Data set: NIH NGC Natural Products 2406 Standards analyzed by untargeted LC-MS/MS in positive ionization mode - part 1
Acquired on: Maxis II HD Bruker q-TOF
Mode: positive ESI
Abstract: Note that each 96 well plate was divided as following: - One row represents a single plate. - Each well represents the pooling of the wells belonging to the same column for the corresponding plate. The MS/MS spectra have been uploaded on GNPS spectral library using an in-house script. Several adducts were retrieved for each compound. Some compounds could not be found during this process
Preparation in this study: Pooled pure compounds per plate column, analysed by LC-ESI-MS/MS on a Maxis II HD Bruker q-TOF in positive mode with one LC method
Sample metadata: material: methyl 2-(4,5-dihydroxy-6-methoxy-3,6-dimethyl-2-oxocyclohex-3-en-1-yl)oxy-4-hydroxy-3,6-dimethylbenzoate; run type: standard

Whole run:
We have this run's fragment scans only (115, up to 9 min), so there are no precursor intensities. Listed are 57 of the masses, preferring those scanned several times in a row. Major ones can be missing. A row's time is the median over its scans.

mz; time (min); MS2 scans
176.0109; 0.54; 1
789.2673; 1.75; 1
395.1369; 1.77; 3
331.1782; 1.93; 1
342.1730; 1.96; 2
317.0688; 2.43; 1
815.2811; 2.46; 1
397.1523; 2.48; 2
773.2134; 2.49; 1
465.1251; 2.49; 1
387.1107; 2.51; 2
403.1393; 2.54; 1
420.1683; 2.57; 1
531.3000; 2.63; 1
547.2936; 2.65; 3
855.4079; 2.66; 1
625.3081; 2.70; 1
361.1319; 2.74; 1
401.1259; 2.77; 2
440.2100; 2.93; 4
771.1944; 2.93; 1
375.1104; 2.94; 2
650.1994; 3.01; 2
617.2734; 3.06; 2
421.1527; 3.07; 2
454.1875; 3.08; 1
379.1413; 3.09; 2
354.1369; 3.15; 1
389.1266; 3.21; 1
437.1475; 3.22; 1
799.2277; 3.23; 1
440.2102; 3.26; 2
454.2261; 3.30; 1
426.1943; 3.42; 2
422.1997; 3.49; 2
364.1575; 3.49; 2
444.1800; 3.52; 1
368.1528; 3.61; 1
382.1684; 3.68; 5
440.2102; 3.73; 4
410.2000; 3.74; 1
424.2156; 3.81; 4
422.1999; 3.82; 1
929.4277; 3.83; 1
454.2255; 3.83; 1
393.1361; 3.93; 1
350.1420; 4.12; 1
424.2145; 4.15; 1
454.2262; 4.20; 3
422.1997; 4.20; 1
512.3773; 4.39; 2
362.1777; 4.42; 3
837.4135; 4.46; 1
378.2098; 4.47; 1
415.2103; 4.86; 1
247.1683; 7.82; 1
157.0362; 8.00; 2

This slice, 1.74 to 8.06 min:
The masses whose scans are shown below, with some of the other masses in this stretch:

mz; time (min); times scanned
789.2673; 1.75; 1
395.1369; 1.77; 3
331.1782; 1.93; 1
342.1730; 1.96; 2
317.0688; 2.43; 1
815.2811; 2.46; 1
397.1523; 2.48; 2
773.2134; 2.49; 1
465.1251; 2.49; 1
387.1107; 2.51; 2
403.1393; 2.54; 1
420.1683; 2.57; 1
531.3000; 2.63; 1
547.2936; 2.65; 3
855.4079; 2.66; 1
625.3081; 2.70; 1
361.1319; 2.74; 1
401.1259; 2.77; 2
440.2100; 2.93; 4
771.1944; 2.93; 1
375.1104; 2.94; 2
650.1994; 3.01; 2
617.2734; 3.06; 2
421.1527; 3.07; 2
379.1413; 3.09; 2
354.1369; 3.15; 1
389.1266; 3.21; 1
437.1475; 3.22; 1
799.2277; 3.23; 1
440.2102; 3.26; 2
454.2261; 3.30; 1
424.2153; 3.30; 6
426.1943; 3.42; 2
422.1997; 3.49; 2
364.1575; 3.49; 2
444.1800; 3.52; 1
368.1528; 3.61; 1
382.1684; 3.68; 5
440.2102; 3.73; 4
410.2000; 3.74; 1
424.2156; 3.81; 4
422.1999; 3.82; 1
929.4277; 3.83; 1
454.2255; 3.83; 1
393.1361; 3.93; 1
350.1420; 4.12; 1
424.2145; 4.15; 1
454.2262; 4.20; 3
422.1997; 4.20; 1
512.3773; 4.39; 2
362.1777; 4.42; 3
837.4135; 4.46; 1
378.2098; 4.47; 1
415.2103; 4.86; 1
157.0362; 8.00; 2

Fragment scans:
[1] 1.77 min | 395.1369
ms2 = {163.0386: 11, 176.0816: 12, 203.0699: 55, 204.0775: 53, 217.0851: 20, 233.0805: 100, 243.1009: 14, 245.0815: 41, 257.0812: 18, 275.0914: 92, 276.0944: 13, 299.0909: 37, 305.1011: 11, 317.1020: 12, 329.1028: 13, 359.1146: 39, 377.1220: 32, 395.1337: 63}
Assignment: Tentatively aloesin, CC(=O)Cc1cc(=O)c2c(C)cc(O)c(C3OC(CO)C(O)C(O)C3O)c2o1 (C19H22O9, [M+H]+). (p = 0.67). Likely class: Organooxygen compounds.
Ranked candidates for C19H22O9 [M+H]+:
aloesin, CC(=O)Cc1cc(=O)c2c(C)cc(O)c(C3OC(CO)C(O)C(O)C3O)c2o1, p=0.67
CC(=O)Cc1cc(=O)c2c(C)cc(O)c(C3OC(C(O)CO)C(O)C3O)c2o1, p=0.04
CC(=O)Cc1oc2cc(O)cc(C)c2c(=O)c1C1OC(CO)C(O)C(O)C1O, p=0.04
not listed, p=0.25

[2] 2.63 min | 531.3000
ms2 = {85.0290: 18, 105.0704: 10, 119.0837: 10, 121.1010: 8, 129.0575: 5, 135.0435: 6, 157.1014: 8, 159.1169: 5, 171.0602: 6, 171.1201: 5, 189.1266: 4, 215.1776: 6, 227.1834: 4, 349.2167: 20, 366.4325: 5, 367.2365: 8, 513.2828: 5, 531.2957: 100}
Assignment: Fragments: 367.2365 C17H35O8+, 349.2167 C24H29O2+, 121.1010 C9H13+, 119.0837 C9H11+, 105.0704 C8H9+, 85.0290 C4H5O2+. Tentative composition C30H43O8+. (p = 0.69).
Ranked candidates for C30H42O8 [M+H]+:
Proscillaridin, CC1OC(OC2C=C3CCC4C(CCC5(C)C(c6ccc(=O)oc6)CCC45O)C3(C)CC2)C(O)C(O)C1O, p=0.38
not listed, p=0.62

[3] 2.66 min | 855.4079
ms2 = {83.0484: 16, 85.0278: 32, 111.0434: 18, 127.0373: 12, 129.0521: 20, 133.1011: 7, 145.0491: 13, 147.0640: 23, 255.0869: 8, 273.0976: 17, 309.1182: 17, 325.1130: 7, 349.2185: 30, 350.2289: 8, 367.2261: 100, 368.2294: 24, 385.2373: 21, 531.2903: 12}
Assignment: Peaks explained: 367.2261 C24H31O3+, 85.0278 C4H5O2+. Ion C42H63O18+, likely [M+H]+ of C42H62O18; structure open. (p = 0.88). Likely class: Steroids and steroid derivatives.
Ranked candidates for C42H62O18 [M+H]+:
Glucoscillaren A, CC1OC(OC2C=C3CCC4C(CCC5(C)C(c6ccc(=O)oc6)CCC45O)C3(C)CC2)C(O)C(O)C1OC1OC(CO)C(OC2OC(CO)C(O)C(O)C2O)C(O)C1O, p=0.43
CC1OC(OC2C(OC3C(O)C(CO)OC(OC4C=C5CCC6C(CCC7(C)C(c8ccc(=O)oc8)CCC67O)C5(C)CC4)C3O)OC(CO)C(O)C2O)C(O)C(O)C1O, p=0.12
CC1OC(OC2C(CO)OC(OC3C(CO)OC(OC4C=C5CCC6C(CCC7(C)C(c8ccc(=O)oc8)CCC67O)C5(C)CC4)C(O)C3O)C(O)C2O)C(O)C(O)C1O, p=0.08
not listed, p=0.37

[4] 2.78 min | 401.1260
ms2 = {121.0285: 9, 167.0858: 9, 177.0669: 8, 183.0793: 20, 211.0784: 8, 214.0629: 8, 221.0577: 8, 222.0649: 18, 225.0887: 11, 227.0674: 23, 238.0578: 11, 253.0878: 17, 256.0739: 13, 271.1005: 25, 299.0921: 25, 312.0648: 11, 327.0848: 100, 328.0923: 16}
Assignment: Assigned product ions: 327.0848 C18H15O6+, 299.0921 C17H15O5+, 253.0878 C16H13O3+, 225.0887 C15H13O2+, 183.0793 C13H11O+, 167.0858 C13H11+. Tentative composition C21H21O8+. (p = 0.52)

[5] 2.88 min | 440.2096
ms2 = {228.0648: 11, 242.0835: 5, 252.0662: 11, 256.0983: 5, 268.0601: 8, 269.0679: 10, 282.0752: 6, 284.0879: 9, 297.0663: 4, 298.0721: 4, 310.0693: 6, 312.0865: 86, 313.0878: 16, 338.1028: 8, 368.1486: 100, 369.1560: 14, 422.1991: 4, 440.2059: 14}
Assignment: Tentative composition C25H30NO6+. This scan alone may not settle the call. (p = 0.80)

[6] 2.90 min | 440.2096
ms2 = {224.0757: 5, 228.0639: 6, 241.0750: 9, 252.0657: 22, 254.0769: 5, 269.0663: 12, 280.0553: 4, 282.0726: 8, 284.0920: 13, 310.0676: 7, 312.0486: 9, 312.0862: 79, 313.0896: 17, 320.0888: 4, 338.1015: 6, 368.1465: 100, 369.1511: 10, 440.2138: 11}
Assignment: Ion C25H30NO6+, likely [M+H]+ of C25H29NO6; structure open. This scan alone may not settle the call. (p = 0.72)

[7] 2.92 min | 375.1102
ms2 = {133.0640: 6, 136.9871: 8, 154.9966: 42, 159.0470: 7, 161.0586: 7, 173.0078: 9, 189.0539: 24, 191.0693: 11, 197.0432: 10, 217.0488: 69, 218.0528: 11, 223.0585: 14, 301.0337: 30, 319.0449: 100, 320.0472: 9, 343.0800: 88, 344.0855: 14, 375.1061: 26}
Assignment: Likely metal adduct ion. (p = 0.66)

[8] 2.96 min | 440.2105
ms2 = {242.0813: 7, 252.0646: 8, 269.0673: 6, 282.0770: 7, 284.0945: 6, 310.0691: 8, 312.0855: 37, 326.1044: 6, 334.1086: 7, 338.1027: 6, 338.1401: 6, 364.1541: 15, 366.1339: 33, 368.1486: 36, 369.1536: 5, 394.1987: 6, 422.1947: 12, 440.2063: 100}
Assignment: Ion C25H30NO6+, likely [M+H]+ of C25H29NO6; structure open. (p = 0.80)

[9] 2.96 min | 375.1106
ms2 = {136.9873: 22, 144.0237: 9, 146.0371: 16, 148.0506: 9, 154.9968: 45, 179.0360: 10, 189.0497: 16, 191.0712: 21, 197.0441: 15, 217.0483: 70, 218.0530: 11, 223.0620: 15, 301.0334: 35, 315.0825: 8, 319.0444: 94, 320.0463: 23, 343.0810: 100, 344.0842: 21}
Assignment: Likely metal adduct ion. (p = 0.66)

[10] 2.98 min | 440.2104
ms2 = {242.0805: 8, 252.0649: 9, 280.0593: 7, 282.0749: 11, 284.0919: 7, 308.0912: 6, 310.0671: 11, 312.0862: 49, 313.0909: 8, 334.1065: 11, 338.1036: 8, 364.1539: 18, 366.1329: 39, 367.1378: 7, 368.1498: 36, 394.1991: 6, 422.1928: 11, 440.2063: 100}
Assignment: Fragment formulas: 368.1498 C21H22NO5+, 366.1329 C21H20NO5+, 312.0862 C17H14NO5+. Ion C25H30NO6+, likely [M+H]+ of C25H29NO6; structure open. (p = 0.80)

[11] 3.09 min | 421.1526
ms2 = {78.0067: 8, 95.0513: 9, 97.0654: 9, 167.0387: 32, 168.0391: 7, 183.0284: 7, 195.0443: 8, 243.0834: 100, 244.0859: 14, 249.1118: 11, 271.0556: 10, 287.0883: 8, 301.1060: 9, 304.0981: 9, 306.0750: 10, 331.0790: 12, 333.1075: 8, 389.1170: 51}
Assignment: Peaks explained: 331.0790 C17H15O7+, 249.1118 C14H17O4+. Tentative composition C21H25O9+. Much of the strong signal is not assigned to this ion.

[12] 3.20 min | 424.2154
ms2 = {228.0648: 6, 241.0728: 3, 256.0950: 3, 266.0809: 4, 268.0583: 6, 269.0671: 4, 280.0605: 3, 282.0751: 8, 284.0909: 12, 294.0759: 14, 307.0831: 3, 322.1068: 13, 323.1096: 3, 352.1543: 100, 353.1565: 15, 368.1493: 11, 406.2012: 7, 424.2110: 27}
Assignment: Peaks explained: 352.1543 C21H22NO4+, 294.0759 C17H12NO4+. Tentative composition C25H30NO5+. (p = 0.54)

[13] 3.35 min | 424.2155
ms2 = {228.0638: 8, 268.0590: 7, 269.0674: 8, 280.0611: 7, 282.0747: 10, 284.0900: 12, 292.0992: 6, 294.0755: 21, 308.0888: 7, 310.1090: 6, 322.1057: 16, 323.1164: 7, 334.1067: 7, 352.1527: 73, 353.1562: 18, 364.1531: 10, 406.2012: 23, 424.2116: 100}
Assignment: Tentative composition C25H30NO5+. (p = 0.54)

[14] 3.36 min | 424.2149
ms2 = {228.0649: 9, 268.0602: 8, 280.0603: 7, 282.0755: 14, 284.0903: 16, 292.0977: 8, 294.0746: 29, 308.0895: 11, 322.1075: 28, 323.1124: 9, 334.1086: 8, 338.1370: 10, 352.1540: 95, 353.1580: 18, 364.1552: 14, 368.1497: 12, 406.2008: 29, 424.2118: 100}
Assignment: Tentative composition C25H30NO5+. (p = 0.54)

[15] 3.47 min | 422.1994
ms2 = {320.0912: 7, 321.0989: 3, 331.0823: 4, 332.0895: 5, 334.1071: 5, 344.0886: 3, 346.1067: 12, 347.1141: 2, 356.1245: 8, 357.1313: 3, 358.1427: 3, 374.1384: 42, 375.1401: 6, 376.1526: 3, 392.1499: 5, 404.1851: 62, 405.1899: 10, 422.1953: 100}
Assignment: Ion C25H28NO5+, likely [M+H]+ of C25H27NO5; structure open. (p = 0.79)

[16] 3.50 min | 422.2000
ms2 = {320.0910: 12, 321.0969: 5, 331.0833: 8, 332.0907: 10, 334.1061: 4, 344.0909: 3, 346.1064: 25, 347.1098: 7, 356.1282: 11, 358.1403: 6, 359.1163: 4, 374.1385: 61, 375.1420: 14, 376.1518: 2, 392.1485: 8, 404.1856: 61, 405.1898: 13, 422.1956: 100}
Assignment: Fragment formulas: 404.1856 C25H26NO4+, 392.1485 C23H22NO5+, 374.1385 C23H20NO4+, 358.1403 C23H20NO3+, 356.1282 C23H18NO3+, 320.0910 C19H14NO4+. Ion C25H28NO5+, likely [M+H]+ of C25H27NO5; structure open. (p = 0.78)

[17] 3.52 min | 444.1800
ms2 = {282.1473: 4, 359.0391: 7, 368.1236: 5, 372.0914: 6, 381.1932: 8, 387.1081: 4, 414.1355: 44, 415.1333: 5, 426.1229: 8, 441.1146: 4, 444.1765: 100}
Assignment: Comes out with scan 15, and together they fit one molecule, C25H27NO5, as [M+H]+ there and [M+Na]+ here. The ion is then C25H27NNaO5+.

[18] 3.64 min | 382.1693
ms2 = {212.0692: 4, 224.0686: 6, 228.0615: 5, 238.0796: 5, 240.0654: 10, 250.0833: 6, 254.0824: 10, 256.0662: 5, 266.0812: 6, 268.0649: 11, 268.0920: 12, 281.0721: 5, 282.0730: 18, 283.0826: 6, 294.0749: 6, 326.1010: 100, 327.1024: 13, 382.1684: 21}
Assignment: Likely metal adduct ion. (p = 0.69)

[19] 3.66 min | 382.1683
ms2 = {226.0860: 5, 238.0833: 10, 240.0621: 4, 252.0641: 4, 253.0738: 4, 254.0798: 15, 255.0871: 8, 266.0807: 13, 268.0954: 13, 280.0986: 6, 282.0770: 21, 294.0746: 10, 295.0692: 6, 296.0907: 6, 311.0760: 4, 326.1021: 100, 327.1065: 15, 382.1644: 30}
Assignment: Likely metal adduct ion. (p = 0.69)

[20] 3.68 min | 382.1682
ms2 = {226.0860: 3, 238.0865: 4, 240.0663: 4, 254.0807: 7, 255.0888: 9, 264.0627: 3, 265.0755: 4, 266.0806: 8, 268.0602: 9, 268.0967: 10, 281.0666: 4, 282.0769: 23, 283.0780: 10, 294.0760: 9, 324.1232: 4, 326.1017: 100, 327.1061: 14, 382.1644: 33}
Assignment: Likely metal adduct ion. (p = 0.69)

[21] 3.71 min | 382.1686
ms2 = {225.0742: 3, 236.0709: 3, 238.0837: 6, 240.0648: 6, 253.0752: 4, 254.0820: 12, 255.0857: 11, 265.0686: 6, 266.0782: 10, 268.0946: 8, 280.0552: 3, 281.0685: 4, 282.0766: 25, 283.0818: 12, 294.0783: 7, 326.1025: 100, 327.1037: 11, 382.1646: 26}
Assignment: Likely metal adduct ion. (p = 0.69)

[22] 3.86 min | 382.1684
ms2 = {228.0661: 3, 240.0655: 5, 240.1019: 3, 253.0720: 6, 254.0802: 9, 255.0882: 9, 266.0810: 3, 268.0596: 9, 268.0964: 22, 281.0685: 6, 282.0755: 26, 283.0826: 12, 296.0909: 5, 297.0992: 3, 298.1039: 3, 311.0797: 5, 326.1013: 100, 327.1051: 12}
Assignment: Likely metal adduct ion. (p = 0.69)

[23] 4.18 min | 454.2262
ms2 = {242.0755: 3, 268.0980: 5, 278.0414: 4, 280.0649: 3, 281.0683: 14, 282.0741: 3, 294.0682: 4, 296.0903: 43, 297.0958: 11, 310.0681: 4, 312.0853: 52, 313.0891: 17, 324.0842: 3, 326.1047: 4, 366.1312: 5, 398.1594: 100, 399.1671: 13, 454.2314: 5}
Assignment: Tentative composition C26H32NO6+. (p = 0.68)

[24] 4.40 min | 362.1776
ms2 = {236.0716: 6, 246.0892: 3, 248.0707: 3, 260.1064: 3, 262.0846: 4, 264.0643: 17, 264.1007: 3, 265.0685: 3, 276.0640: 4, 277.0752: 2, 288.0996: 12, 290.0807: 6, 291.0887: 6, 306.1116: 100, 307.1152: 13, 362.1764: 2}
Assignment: Ion C23H24NO3+, likely [M+H]+ of C23H23NO3; structure open. (p = 0.78)

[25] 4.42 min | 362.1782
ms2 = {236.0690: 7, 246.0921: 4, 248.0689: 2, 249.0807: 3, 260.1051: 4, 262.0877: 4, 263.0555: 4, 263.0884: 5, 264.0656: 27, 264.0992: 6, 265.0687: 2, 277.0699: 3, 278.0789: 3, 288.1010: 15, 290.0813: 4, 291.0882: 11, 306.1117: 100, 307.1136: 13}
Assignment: Fragment formulas: 306.1117 C19H16NO3+, 288.1010 C19H14NO2+, 264.0656 C16H10NO3+. Ion C23H24NO3+, likely [M+H]+ of C23H23NO3; structure open. (p = 0.76)

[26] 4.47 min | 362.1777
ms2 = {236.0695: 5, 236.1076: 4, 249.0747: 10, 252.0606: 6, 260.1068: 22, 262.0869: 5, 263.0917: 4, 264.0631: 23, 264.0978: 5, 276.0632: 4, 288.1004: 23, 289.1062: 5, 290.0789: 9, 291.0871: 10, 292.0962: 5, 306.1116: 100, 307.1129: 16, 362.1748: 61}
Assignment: Ion C23H24NO3+, likely [M+H]+ of C23H23NO3; structure open. (p = 0.75)

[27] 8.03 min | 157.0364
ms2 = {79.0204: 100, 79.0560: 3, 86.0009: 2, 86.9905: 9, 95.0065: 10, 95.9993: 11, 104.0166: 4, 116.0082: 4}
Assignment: The ion is C4H13O2S2+. This scan alone may not settle the call. (p = 0.92)

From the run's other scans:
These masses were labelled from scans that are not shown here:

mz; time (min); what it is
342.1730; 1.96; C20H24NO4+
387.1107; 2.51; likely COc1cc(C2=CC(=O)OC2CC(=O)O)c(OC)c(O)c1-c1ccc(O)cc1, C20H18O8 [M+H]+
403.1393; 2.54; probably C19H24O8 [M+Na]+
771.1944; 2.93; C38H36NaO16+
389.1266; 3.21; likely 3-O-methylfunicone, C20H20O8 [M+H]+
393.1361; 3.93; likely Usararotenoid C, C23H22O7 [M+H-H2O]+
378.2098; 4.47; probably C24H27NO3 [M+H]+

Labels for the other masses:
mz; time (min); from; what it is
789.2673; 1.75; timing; probably [2M+H]+ of the molecule that gives 395.1369 (tentatively aloesin)
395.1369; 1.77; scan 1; tentatively aloesin, C19H22O9 [M+H]+
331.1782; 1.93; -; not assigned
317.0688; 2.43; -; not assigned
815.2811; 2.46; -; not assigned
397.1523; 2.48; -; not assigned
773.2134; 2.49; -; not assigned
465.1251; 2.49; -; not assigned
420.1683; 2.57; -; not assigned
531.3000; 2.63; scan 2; tentatively C30H43O8+
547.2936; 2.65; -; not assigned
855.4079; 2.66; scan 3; probably C42H62O18 [M+H]+
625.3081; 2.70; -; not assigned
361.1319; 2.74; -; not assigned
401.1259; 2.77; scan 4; tentatively C21H21O8+
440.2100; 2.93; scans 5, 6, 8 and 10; probably C25H29NO6 [M+H]+
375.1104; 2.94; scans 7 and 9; probably a metal adduct ion
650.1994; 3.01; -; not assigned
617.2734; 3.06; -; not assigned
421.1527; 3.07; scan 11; tentatively C21H25O9+ (the spectrum may be mixed)
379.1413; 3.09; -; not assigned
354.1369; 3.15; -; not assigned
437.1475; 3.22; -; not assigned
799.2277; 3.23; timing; probably [2M+Na]+ of the molecule that gives 389.1266 (likely 3-O-methylfunicone)
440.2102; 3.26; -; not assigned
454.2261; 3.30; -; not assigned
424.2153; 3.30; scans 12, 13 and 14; tentatively C25H30NO5+
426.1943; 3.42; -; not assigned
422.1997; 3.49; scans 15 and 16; probably C25H27NO5 [M+H]+
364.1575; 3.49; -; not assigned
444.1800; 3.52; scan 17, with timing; probably [M+Na]+ of the molecule that gives 422.1997 (C25H27NO5)
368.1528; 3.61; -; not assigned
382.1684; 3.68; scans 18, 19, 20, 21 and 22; probably a metal adduct ion
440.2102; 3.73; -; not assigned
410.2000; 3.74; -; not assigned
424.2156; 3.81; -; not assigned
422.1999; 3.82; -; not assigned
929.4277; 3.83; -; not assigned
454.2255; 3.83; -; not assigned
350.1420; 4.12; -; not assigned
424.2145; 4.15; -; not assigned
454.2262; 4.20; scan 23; tentatively C26H32NO6+
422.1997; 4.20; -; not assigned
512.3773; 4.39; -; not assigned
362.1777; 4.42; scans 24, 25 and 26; probably C23H23NO3 [M+H]+
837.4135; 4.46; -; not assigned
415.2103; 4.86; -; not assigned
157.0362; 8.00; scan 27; probably C4H13O2S2+

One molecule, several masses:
- At 1.77 min, 2 masses probably come from one molecule, tentatively aloesin (C19H22O9): 395.1369 [M+H]+ and 789.2673 [2M+H]+.
- At 3.21 min, 2 masses probably come from one molecule, likely 3-O-methylfunicone (C20H20O8): 389.1266 [M+H]+ and 799.2277 [2M+Na]+.
- At 3.49 min, 2 masses probably come from one molecule, C25H27NO5: 422.1997 [M+H]+ and 444.1800 [M+Na]+.